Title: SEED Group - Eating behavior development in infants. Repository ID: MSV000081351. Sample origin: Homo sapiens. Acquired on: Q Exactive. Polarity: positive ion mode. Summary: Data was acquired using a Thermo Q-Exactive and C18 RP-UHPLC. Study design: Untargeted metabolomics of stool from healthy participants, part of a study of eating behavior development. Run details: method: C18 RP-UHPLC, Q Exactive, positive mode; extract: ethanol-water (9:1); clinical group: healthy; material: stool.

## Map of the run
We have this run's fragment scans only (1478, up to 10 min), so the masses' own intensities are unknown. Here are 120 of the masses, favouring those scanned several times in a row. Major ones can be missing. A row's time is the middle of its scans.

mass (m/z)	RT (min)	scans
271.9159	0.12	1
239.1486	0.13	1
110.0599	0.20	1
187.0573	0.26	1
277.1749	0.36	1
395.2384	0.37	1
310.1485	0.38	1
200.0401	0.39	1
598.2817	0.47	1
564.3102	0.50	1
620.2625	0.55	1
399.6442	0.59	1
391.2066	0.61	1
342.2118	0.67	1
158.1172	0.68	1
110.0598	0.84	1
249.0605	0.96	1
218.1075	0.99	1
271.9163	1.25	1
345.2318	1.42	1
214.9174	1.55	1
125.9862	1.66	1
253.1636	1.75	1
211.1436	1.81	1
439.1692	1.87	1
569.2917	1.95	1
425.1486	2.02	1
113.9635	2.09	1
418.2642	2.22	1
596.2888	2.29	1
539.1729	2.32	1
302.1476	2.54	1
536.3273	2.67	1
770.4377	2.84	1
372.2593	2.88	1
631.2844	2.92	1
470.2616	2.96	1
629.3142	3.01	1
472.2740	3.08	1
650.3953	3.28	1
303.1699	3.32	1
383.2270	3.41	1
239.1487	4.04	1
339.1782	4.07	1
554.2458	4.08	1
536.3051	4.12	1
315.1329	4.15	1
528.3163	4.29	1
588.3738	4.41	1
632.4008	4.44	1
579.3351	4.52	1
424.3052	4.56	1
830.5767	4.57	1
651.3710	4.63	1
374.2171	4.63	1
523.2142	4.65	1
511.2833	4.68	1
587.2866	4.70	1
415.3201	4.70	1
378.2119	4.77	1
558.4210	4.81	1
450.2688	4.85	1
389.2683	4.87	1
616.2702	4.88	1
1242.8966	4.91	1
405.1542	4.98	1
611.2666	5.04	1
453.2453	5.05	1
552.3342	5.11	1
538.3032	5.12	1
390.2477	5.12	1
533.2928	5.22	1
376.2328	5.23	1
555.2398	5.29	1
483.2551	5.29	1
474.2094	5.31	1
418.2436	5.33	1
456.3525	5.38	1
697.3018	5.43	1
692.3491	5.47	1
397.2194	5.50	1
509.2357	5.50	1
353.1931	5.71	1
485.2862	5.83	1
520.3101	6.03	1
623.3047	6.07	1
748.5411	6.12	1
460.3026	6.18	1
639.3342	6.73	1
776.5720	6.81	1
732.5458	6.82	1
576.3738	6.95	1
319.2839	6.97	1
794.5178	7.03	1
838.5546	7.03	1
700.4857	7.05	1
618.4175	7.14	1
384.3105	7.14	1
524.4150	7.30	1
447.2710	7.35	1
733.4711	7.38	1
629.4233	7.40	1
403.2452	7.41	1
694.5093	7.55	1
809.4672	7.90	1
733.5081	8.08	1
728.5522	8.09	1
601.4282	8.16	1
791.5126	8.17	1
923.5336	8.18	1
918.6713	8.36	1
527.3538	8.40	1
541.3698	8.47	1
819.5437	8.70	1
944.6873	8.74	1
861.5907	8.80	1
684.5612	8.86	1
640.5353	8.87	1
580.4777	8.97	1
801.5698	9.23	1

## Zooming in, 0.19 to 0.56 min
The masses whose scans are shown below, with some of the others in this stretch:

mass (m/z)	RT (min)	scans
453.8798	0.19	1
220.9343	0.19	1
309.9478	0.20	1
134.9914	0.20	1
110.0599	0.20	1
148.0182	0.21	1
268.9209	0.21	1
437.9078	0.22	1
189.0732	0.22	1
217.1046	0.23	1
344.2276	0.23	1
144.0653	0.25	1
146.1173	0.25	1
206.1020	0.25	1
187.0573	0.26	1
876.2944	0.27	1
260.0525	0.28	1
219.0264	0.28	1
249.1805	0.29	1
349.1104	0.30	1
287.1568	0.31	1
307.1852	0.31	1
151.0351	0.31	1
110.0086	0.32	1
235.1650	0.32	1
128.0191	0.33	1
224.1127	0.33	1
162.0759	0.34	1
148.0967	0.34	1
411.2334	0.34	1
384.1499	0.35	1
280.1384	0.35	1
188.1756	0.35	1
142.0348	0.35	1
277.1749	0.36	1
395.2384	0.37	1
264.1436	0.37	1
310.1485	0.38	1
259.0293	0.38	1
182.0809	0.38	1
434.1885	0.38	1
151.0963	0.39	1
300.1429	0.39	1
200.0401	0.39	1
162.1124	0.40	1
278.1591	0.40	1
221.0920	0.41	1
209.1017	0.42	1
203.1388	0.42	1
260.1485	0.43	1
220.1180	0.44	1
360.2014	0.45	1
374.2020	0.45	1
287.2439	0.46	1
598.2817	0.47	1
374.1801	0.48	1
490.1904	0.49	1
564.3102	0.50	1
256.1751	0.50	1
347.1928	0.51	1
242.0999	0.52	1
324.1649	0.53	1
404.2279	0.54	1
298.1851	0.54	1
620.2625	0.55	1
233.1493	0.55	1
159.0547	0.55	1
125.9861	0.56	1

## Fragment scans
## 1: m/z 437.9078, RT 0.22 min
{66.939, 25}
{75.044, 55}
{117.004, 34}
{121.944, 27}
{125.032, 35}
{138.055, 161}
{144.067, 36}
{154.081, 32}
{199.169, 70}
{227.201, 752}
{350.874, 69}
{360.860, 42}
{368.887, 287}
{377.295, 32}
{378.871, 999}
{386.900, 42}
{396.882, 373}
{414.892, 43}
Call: Likely inorganic or metal-containing ion.

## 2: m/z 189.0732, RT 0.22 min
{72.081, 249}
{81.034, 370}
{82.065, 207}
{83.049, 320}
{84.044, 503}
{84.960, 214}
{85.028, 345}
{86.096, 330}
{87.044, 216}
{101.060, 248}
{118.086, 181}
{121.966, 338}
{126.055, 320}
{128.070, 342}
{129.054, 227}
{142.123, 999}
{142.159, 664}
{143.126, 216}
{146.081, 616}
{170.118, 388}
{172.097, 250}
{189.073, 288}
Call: By mass alone: 84.044 C4H6NO+, 82.065 C5H8N+. Commonly read as 84.044 (glutamate or glutamine fragment), though other structures fit. Formula: undetermined. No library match.

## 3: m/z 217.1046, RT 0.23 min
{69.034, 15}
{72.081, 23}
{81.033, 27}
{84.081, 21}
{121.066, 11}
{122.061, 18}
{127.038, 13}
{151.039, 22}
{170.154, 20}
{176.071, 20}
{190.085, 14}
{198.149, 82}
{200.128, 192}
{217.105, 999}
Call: Likely inorganic or metal-containing ion. This scan alone may not settle the call.

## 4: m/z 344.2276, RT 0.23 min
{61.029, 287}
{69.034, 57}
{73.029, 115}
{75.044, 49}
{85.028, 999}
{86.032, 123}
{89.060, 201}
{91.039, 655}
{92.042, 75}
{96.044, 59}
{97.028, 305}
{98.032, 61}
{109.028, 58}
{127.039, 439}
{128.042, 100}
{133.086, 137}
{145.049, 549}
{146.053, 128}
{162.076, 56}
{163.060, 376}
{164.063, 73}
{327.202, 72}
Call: C14H34NO8+; most likely C14H30O8 as [M+NH4]+. No structure assigned.
Peaks: 61.029 = C2H5O2+ | 69.034 = C4H5O+ | 73.029 = C3H5O2+ | 75.044 = C3H7O2+ | 85.028 = C4H5O2+ | 89.060 = C4H9O2+ | 91.039 = C3H7O3+ | 97.028 = C5H5O2+ | 109.028 = C6H5O2+ | 127.039 = C6H7O3+ | 145.049 = C6H9O4+ | 162.076 = C6H12NO4+ | 163.060 = C6H11O5+ | 327.202 = C14H31O8+

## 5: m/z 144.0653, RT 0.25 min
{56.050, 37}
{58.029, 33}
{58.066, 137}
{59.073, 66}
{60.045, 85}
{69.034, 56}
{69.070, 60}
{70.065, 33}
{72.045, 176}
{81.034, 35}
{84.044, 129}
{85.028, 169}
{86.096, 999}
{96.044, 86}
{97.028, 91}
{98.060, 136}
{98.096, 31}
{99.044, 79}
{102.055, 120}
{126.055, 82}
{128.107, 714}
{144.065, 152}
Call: Composition C6H10NO3+; not identified further. Possibly formed in the source. Much of the strong signal is not assigned to this ion.

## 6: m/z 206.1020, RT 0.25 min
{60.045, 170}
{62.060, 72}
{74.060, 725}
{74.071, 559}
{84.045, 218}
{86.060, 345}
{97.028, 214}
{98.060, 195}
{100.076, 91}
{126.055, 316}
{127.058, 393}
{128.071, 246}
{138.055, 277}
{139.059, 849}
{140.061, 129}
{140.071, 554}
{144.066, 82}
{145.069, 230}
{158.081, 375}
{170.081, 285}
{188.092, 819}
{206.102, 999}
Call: Composition C8H16NO5+; not identified further.
Peaks: 60.045 = C2H6NO+ | 62.060 = C2H8NO+ | 74.060 = C3H8NO+ | 84.045 = C4H6NO+ | 86.060 = C4H8NO+ | 97.028 = C5H5O2+ | 98.060 = C5H8NO+ | 100.076 = C5H10NO+ | 126.055 = C6H8NO2+ | 128.071 = C6H10NO2+ | 138.055 = C7H8NO2+ | 140.071 = C7H10NO2+ | 144.066 = C6H10NO3+ | 158.081 = C7H12NO3+ | 170.081 = C8H12NO3+ | 188.092 = C8H14NO4+ | 206.102 = C8H16NO5+ precursor

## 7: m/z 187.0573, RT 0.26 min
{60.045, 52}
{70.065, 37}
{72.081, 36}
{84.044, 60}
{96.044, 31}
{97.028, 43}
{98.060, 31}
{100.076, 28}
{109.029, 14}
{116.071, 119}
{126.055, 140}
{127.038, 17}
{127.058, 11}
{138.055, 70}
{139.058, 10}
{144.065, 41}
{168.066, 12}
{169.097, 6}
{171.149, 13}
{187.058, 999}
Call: By mass alone: 96.044 C5H6NO+, 84.044 C4H6NO+. Commonly read as 84.044 (glutamate or glutamine fragment), though other structures fit. Formula: undetermined. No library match.

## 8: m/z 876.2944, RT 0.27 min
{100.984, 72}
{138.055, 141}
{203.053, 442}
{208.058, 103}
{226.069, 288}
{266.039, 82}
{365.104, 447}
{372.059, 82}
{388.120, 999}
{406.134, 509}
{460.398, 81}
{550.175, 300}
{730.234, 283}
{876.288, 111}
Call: C32H55NNaO25+; most likely C32H55NO25 as [M+Na]+. No structure assigned.
Chance of each structure for C32H55NO25 [M+Na]+: Lacto-N-fucopentaose V, CC(=O)NC1C(OC2C(O)C(CO)OC(OC(C(O)CO)C(OC3OC(C)C(O)C(O)C3O)C(O)C=O)C2O)OC(CO)C(O)C1OC1OC(CO)C(O)C(O)C1O, p=0.20 | CC(=O)NC1C(OC2C(O)C(CO)OC(OC3C(CO)OC(O)C(O)C3OC3OC(C)C(O)C(O)C3O)C2O)OC(CO)C(O)C1OC1OC(CO)C(O)C(O)C1O, p=0.17 | CC(=O)NC1C(OC2C(O)C(CO)OC(OC3C(CO)OC(O)C(O)C3O)C2O)OC(CO)C(OC2OC(C)C(O)C(O)C2O)C1OC1OC(CO)C(O)C(O)C1O, p=0.11 | CC(=O)NC1C(OC2C(O)C(CO)OC(OC3C(CO)OC(OC4OC(C)C(O)C(O)C4O)C(O)C3O)C2O)OC(CO)C(O)C1OC1OC(CO)C(O)C(O)C1O, p=0.06 | none of these, p=0.46
Peaks: 138.055 = C7H8NO2+ | 203.053 = C6H12NaO6+ | 208.058 = C8H11NNaO4+ | 226.069 = C8H13NNaO5+ | 365.104 = C12H22NaO11+ | 388.120 = C14H23NNaO10+ | 876.288 = C32H55NNaO25+ precursor

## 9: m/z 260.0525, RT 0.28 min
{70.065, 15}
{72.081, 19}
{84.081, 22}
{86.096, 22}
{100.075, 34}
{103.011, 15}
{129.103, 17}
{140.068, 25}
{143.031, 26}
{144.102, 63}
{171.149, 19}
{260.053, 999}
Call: Likely inorganic or metal-containing ion. This scan alone may not settle the call.

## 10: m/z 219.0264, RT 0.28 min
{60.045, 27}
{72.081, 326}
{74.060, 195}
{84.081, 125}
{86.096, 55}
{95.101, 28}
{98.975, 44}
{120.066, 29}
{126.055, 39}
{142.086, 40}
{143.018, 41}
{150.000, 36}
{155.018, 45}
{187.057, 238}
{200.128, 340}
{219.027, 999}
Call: By mass alone: 74.060 C3H8NO+, 60.045 C2H6NO+. Formula: undetermined. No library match.

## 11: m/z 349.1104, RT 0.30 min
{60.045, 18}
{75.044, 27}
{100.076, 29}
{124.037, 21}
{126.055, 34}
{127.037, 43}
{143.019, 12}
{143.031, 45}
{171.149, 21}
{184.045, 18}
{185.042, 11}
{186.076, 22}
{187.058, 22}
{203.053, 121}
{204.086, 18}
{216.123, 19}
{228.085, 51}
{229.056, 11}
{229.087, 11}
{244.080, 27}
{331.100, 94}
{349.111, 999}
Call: C12H22NaO10+; most likely C12H22O10 as [M+Na]+. No structure assigned.
Chance of each structure for C12H22O10 [M+Na]+: Neohesperidose, CC1OC(OC2C(O)OC(CO)C(O)C2O)C(O)C(O)C1O, p=0.25 | CC1OC(CO)(OC2OC(CO)C(O)C(O)C2O)C(O)C1O, p=0.08 | OCC1OC(OC2C(CO)OCC(O)C2O)C(O)C(O)C1O, p=0.08 | CC1OC(OC2C(O)C(O)C(O)C(O)C2O)C(O)C(O)C1O, p=0.06 | beta-Glcp-(1->3)-Fucp, CC1OC(O)C(O)C(OC2OC(CO)C(O)C(O)C2O)C1O, p=0.06 | none of these, p=0.47
Peaks: 75.044 = C3H7O2+ | 127.037 = C4H8NaO3+ | 143.031 = C4H8NaO4+ | 185.042 = C6H10NaO5+ | 187.058 = C6H12NaO5+ | 203.053 = C6H12NaO6+ | 229.056 = C6H13O9+ | 331.100 = C12H20NaO9+ | 349.111 = C12H22NaO10+ precursor

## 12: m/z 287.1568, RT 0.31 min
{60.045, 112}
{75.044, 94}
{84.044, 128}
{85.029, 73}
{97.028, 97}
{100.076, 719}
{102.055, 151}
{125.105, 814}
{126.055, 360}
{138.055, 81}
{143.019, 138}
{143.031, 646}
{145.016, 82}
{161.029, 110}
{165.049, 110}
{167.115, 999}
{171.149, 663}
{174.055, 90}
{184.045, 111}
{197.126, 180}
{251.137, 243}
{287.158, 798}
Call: Tentative composition C11H24N2NaO5+. Another ion of the same compound would help confirm this.
Peaks: 60.045 = C2H6NO+ | 75.044 = C3H7O2+ | 84.044 = C4H6NO+ | 85.029 = C4H5O2+ | 97.028 = C5H5O2+ | 100.076 = C5H10NO+ | 102.055 = C4H8NO2+ | 125.105 = C5H14N2Na+ | 126.055 = C6H8NO2+ | 138.055 = C7H8NO2+ | 143.031 = C4H8NaO4+ | 167.115 = C7H16N2NaO+ | 171.149 = C9H19N2O+ | 197.126 = C8H18N2NaO2+ | 287.158 = C11H24N2NaO5+ precursor

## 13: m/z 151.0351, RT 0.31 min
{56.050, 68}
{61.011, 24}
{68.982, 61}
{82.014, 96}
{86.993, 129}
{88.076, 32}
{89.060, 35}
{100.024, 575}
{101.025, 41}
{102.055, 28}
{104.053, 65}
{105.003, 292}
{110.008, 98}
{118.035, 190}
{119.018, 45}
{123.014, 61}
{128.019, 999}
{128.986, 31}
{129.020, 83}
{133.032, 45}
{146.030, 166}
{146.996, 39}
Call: Likely magnesium adduct ion: MgC5H7N2O2+.

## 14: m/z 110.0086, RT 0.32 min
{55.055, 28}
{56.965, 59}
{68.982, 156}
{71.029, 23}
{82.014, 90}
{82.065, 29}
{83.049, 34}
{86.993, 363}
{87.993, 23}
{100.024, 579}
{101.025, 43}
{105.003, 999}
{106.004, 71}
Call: Likely magnesium adduct ion: MgC3H4NO2+.

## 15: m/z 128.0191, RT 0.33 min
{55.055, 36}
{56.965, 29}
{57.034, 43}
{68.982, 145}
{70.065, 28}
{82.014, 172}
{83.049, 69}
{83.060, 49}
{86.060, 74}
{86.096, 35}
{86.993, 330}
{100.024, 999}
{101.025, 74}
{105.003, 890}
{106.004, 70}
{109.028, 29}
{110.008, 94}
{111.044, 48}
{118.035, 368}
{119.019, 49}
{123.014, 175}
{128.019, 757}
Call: Likely magnesium adduct ion: MgC3H6NO3+.

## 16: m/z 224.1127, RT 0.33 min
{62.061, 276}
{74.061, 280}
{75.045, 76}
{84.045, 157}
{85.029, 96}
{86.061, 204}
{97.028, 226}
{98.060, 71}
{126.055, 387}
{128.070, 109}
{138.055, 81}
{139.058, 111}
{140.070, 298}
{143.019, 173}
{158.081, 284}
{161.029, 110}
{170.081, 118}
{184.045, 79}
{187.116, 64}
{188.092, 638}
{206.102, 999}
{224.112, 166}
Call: C8H18NO6+; most likely C8H17NO6 as [M+H]+. No structure assigned.
Chance of each structure for C8H17NO6 [M+H]+: O=CC(NCCO)C(O)C(O)C(O)CO (in silico), p=0.12 | 3-(2-hydroxyethylamino)-6-(hydroxymethyl)oxane-2,4,5-triol, OCCNC1C(O)OC(CO)C(O)C1O, p=0.07 | OCCNCC1OC(O)(CO)C(O)C1O, p=0.04 | none of these, p=0.77
Peaks: 84.045 = C4H6NO+ | 86.061 = C4H8NO+ | 97.028 = C5H5O2+ | 98.060 = C5H8NO+ | 126.055 = C6H8NO2+ | 128.070 = C6H10NO2+ | 138.055 = C7H8NO2+ | 140.070 = C7H10NO2+ | 158.081 = C7H12NO3+ | 170.081 = C8H12NO3+ | 188.092 = C8H14NO4+ | 206.102 = C8H16NO5+ | 224.112 = C8H18NO6+ precursor

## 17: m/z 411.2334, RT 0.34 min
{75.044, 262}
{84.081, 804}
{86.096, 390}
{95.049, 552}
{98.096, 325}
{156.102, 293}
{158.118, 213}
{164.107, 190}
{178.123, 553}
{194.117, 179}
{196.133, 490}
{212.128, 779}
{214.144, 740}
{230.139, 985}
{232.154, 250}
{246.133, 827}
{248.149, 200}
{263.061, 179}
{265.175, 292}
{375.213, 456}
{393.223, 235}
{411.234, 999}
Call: C17H35N2O9+; most likely C17H34N2O9 as [M+H]+. No structure assigned.
Peaks: 75.044 = C3H7O2+ | 84.081 = C5H10N+ | 86.096 = C5H12N+ | 95.049 = C6H7O+ | 98.096 = C6H12N+ | 156.102 = C8H14NO2+ | 158.118 = C8H16NO2+ | 164.107 = C10H14NO+ | 178.123 = C11H16NO+ | 194.117 = C11H16NO2+ | 196.133 = C11H18NO2+ | 212.128 = C11H18NO3+ | 214.144 = C11H20NO3+ | 230.139 = C11H20NO4+ | 232.154 = C11H22NO4+ | 246.133 = C11H20NO5+ | 248.149 = C11H22NO5+ | 265.175 = C11H25N2O5+ | 375.213 = C17H31N2O7+ | 393.223 = C17H33N2O8+ | 411.234 = C17H35N2O9+ precursor

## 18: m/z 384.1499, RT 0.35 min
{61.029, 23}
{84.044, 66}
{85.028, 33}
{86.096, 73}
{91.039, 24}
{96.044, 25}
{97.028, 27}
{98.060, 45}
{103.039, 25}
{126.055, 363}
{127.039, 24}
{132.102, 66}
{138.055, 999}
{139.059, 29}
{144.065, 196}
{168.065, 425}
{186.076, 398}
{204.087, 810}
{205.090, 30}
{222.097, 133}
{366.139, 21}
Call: [M+H]+ of C14H25NO11: Gal.beta.1-4GlcNAc, CC(=O)NC1C(O)OC(CO)C(OC2OC(CO)C(O)C(O)C2O)C1O, or an isomer much like it. Likely class: Organooxygen compounds.
Chance of each structure for C14H25NO11 [M+H]+: Gal.beta.1-4GlcNAc, CC(=O)NC1C(O)OC(CO)C(OC2OC(CO)C(O)C(O)C2O)C1O, p=0.27 | Glycan Lacto-N-biose, CC(=O)NC1C(O)OC(CO)C(O)C1OC1OC(CO)C(O)C(O)C1O, p=0.14 | beta-Galp-(1->6)-GlcNAcp, CC(=O)NC1C(O)OC(COC2OC(CO)C(O)C(O)C2O)C(O)C1O, p=0.07 | beta-GalpNAc-(1->2)-Galp, CC(=O)NC1C(OC2C(O)OC(CO)C(O)C2O)OC(CO)C(O)C1O, p=0.03 | none of these, p=0.49
Peaks: 84.044 = C4H6NO+ | 86.096 = C5H12N+ | 98.060 = C5H8NO+ | 126.055 = C6H8NO2+ | 132.102 = C6H14NO2+ | 138.055 = C7H8NO2+ | 144.065 = C6H10NO3+ | 168.065 = C8H10NO3+ | 186.076 = C8H12NO4+ | 204.087 = C8H14NO5+ | 222.097 = C8H16NO6+

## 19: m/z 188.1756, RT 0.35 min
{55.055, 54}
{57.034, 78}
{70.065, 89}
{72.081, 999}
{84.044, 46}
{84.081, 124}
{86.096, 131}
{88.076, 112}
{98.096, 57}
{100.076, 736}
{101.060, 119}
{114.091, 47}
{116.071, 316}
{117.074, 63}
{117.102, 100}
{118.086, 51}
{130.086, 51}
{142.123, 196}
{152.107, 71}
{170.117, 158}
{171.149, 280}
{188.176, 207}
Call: C9H22N3O+; most likely C9H21N3O as [M+H]+. No structure assigned.
Chance of each structure for C9H21N3O [M+H]+: N1-Acetylspermidine, CC(=O)NCCCNCCCCN, p=0.28 | none of these, p=0.72
Peaks: 55.055 = C4H7+ | 57.034 = C3H5O+ | 70.065 = C4H8N+ | 72.081 = C4H10N+ | 84.044 = C4H6NO+ | 84.081 = C5H10N+ | 86.096 = C5H12N+ | 88.076 = C4H10NO+ | 98.096 = C6H12N+ | 100.076 = C5H10NO+ | 114.091 = C6H12NO+ | 117.102 = C5H13N2O+ | 142.123 = C8H16NO+ | 171.149 = C9H19N2O+ | 188.176 = C9H22N3O+ precursor

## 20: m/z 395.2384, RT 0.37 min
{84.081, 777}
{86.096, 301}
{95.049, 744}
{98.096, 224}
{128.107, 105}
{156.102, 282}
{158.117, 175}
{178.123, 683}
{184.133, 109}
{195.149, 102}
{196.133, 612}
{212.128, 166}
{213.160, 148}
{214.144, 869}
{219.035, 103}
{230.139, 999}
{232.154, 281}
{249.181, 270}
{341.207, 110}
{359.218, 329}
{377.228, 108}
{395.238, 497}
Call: C17H35N2O8+; most likely C17H34N2O8 as [M+H]+. No structure assigned.
Peaks: 84.081 = C5H10N+ | 86.096 = C5H12N+ | 95.049 = C6H7O+ | 98.096 = C6H12N+ | 128.107 = C7H14NO+ | 156.102 = C8H14NO2+ | 158.117 = C8H16NO2+ | 178.123 = C11H16NO+ | 184.133 = C10H18NO2+ | 195.149 = C11H19N2O+ | 196.133 = C11H18NO2+ | 212.128 = C11H18NO3+ | 213.160 = C11H21N2O2+ | 214.144 = C11H20NO3+ | 230.139 = C11H20NO4+ | 232.154 = C11H22NO4+ | 249.181 = C11H25N2O4+ | 341.207 = C17H29N2O5+ | 359.218 = C17H31N2O6+ | 377.228 = C17H33N2O7+ | 395.238 = C17H35N2O8+ precursor

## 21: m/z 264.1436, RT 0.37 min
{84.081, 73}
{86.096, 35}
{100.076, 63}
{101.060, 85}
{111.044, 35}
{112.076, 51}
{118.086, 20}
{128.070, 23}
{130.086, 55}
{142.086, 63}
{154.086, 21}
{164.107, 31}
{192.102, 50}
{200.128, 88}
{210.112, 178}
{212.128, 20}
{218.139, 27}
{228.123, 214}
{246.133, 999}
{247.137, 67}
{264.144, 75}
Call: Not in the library, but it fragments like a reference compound (CC(CO)NC(C=O)C(O)C(O)C(O)CO) offset by +26.0157 = +C2H2. Ion C11H22NO6+, neutral C11H21NO6. Treat the relationship as a lead only.
Peaks: 84.081 = C5H10N+ | 100.076 = C5H10NO+ | 111.044 = C6H7O2+ | 112.076 = C6H10NO+ | 118.086 = C5H12NO2+ | 130.086 = C6H12NO2+ | 142.086 = C7H12NO2+ | 154.086 = C8H12NO2+ | 164.107 = C10H14NO+ | 192.102 = C11H14NO2+ | 200.128 = C10H18NO3+ | 210.112 = C11H16NO3+ | 228.123 = C11H18NO4+ | 246.133 = C11H20NO5+ | 264.144 = C11H22NO6+ precursor

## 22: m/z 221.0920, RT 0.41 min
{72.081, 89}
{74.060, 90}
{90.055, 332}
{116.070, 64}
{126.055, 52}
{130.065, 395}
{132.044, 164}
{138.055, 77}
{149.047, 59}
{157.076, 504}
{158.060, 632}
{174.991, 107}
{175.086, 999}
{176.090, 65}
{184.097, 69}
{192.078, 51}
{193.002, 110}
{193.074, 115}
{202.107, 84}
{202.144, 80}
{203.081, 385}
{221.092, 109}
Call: C11H13N2O3+; most likely C11H12N2O3 as [M+H]+. No structure assigned.
Chance of each structure for C11H12N2O3 [M+H]+: Oxindolylalanine, NC(CC1C(=O)Nc2ccccc21)C(=O)O, p=0.38 | 2-amino-3-(3-hydroxyindol-3-yl)propanoic acid, NC(CC1(O)C=Nc2ccccc21)C(=O)O, p=0.06 | O=CC1CC2(O)c3ccccc3NC2(O)N1, p=0.04 | none of these, p=0.52
Peaks: 74.060 = C3H8NO+ | 90.055 = C3H8NO2+ | 116.070 = C5H10NO2+ | 126.055 = C6H8NO2+ | 130.065 = C9H8N+ | 132.044 = C8H6NO+ | 138.055 = C7H8NO2+ | 157.076 = C10H9N2+ | 158.060 = C10H8NO+ | 175.086 = C10H11N2O+ | 193.074 = C10H11NO3+• | 203.081 = C11H11N2O2+ | 221.092 = C11H13N2O3+ precursor

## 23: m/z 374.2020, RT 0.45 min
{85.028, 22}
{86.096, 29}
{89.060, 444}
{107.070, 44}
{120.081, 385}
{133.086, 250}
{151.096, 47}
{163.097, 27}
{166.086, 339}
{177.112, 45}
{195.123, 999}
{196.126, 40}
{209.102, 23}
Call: Composition C14H32NO10+; not identified further.
Peaks: 89.060 = C4H9O2+ | 107.070 = C4H11O3+ | 151.096 = C6H15O4+ | 166.086 = C9H12NO2+ | 177.112 = C8H17O4+ | 195.123 = C8H19O5+

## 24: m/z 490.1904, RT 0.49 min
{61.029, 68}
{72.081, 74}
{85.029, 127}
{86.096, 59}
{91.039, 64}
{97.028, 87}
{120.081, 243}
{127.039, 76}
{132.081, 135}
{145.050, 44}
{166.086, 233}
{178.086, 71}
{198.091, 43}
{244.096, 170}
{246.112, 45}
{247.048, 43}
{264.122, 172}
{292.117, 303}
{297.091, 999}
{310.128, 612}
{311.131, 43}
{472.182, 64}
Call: C21H32NO12+; most likely C21H31NO12 as [M+H]+. No structure assigned.
Chance of each structure for C21H31NO12 [M+H]+: O=C(O)C(Cc1ccccc1)NCC1(O)OCC(O)C(OC2OC(CO)C(O)C(O)C2O)C1O, p=0.19 | O=C(O)C(Cc1ccccc1)NCC1(O)OC(CO)C(OC2OC(CO)C(O)C(O)C2O)C1O (in silico), p=0.05 | none of these, p=0.76
Peaks: 61.029 = C2H5O2+ | 72.081 = C4H10N+ | 85.029 = C4H5O2+ | 86.096 = C5H12N+ | 91.039 = C3H7O3+ | 97.028 = C5H5O2+ | 120.081 = C8H10N+ | 127.039 = C6H7O3+ | 132.081 = C9H10N+ | 145.050 = C6H9O4+ | 166.086 = C9H12NO2+ | 178.086 = C10H12NO2+ | 198.091 = C13H12NO+ | 244.096 = C14H14NO3+ | 246.112 = C14H16NO3+ | 264.122 = C14H18NO4+ | 292.117 = C15H18NO5+ | 310.128 = C15H20NO6+ | 472.182 = C21H30NO11+

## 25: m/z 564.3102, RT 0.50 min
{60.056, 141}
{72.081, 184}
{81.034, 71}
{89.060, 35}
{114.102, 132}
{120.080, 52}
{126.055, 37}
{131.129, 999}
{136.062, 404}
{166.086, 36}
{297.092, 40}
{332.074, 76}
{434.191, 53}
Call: By mass alone: 136.062 C5H6N5+, 131.129 C5H15N4+, 120.080 C8H10N+, 114.102 C5H12N3+, 81.034 C5H5O+, 72.081 C4H10N+. Commonly read as 136.062 (protonated adenine), though other structures fit. Formula: undetermined. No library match.

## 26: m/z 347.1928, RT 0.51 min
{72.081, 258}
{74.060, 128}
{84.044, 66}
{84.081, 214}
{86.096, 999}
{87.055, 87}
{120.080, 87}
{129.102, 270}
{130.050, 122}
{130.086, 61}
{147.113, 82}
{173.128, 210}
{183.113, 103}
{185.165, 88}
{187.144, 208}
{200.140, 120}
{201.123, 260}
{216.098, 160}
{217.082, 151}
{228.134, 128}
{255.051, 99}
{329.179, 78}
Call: C14H27N4O6+; most likely C14H26N4O6 as [M+H]+. No structure assigned.
Chance of each structure for C14H26N4O6 [M+H]+: Ile-Gln-Ser, CCC(C)C(N)C(=O)NC(CCC(N)=O)C(=O)NC(CO)C(=O)O, p=0.06 | Leu-Gln-Ser, CC(C)CC(N)C(=O)NC(CCC(N)=O)C(=O)NC(CO)C(=O)O, p=0.06 | none of these, p=0.88
Peaks: 72.081 = C4H10N+ | 74.060 = C3H8NO+ | 84.044 = C4H6NO+ | 84.081 = C5H10N+ | 86.096 = C5H12N+ | 87.055 = C3H7N2O+ | 120.080 = C8H10N+ | 129.102 = C6H13N2O+ | 130.050 = C5H8NO3+ | 130.086 = C6H12NO2+ | 147.113 = C6H15N2O2+ | 173.128 = C8H17N2O2+ | 183.113 = C9H15N2O2+ | 185.165 = C10H21N2O+ | 187.144 = C9H19N2O2+ | 200.140 = C9H18N3O2+ | 201.123 = C9H17N2O3+ | 216.098 = C8H14N3O4+ | 217.082 = C8H13N2O5+ | 228.134 = C10H18N3O3+

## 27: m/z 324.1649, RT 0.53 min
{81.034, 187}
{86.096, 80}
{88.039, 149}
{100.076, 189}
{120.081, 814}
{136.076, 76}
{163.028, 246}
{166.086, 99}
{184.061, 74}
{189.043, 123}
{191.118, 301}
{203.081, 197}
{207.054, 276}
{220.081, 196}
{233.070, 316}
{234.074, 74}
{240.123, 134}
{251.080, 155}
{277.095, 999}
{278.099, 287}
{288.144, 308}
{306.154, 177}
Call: Composition C13H26NO8+; not identified further. This scan alone may not settle the call.

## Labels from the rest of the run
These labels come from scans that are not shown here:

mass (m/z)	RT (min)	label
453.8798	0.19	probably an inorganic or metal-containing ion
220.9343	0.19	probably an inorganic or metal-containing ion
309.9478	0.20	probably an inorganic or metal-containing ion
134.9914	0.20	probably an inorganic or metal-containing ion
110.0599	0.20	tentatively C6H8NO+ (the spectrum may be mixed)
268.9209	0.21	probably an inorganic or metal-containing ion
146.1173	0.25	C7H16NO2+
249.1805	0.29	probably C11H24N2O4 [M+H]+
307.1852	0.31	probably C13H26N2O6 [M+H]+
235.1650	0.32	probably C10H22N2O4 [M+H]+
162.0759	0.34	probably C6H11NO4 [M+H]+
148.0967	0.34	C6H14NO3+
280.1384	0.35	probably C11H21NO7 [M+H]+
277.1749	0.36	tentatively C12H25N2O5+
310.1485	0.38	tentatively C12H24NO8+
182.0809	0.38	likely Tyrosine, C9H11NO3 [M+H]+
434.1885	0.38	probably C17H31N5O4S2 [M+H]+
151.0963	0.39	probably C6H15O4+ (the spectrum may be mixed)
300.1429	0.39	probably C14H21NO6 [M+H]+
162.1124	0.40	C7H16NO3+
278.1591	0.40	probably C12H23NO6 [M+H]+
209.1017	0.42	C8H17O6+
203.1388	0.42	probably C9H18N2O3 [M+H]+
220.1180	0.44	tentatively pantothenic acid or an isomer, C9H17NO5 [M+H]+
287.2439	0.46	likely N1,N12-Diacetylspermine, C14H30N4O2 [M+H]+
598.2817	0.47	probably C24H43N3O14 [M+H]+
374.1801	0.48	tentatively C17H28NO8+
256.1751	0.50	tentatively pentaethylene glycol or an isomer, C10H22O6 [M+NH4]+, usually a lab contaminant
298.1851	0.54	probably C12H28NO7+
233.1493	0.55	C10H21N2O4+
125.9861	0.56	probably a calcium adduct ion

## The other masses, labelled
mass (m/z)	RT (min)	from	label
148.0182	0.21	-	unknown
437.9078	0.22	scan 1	probably an inorganic or metal-containing ion
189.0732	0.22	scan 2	unknown
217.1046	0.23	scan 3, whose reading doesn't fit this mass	unknown
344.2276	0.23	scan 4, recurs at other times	probably C14H30O8 [M+NH4]+ (perhaps background, or a peak's tail)
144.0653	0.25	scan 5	probably C6H10NO3+ (the spectrum may be mixed)
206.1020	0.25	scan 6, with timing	probably [M+H-H2O]+ of the molecule that gives 224.1127 (C8H17NO6)
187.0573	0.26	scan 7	unknown
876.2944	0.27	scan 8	probably C32H55NO25 [M+Na]+
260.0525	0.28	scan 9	probably an inorganic or metal-containing ion
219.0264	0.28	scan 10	unknown
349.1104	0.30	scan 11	probably C12H22O10 [M+Na]+
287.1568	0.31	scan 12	tentatively C11H24N2NaO5+
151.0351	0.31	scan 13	probably a magnesium adduct ion
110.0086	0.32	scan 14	probably a magnesium adduct ion
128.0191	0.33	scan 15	probably a magnesium adduct ion
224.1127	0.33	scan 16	probably C8H17NO6 [M+H]+
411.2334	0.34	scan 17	probably C17H34N2O9 [M+H]+
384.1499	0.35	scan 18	Gal.beta.1-4GlcNAc or an isomer, C14H25NO11 [M+H]+
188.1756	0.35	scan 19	probably C9H21N3O [M+H]+
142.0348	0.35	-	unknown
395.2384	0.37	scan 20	probably C17H34N2O8 [M+H]+
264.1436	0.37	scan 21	C11H22NO6+
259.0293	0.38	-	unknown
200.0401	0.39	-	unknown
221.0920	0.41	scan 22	probably C11H12N2O3 [M+H]+
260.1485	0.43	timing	probably [M+H-H2O]+ of the molecule that gives 278.1591 (C12H23NO6)
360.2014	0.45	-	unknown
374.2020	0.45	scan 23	C14H32NO10+
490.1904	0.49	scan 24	probably C21H31NO12 [M+H]+
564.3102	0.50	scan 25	unknown
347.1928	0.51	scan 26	probably C14H26N4O6 [M+H]+
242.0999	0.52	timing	probably [M+Na]+ of the molecule that gives 220.1180 (tentatively pantothenic acid or an isomer)
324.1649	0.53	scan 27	probably C13H26NO8+
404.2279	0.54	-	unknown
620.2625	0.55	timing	probably [M+Na]+ of the molecule that gives 598.2817 (C24H43N3O14)
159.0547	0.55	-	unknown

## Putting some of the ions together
- At 0.33 min, 2 masses probably come from one molecule, C8H17NO6: 224.1127 [M+H]+ and 206.1020 [M+H-H2O]+.
- At 0.40 min, 2 masses probably come from one molecule, C12H23NO6: 278.1591 [M+H]+ and 260.1485 [M+H-H2O]+.
- At 0.44 min, 2 masses probably come from one molecule, tentatively pantothenic acid or an isomer (C9H17NO5): 220.1180 [M+H]+ and 242.0999 [M+Na]+.
- At 0.47 min, 2 masses probably come from one molecule, C24H43N3O14: 598.2817 [M+H]+ and 620.2625 [M+Na]+.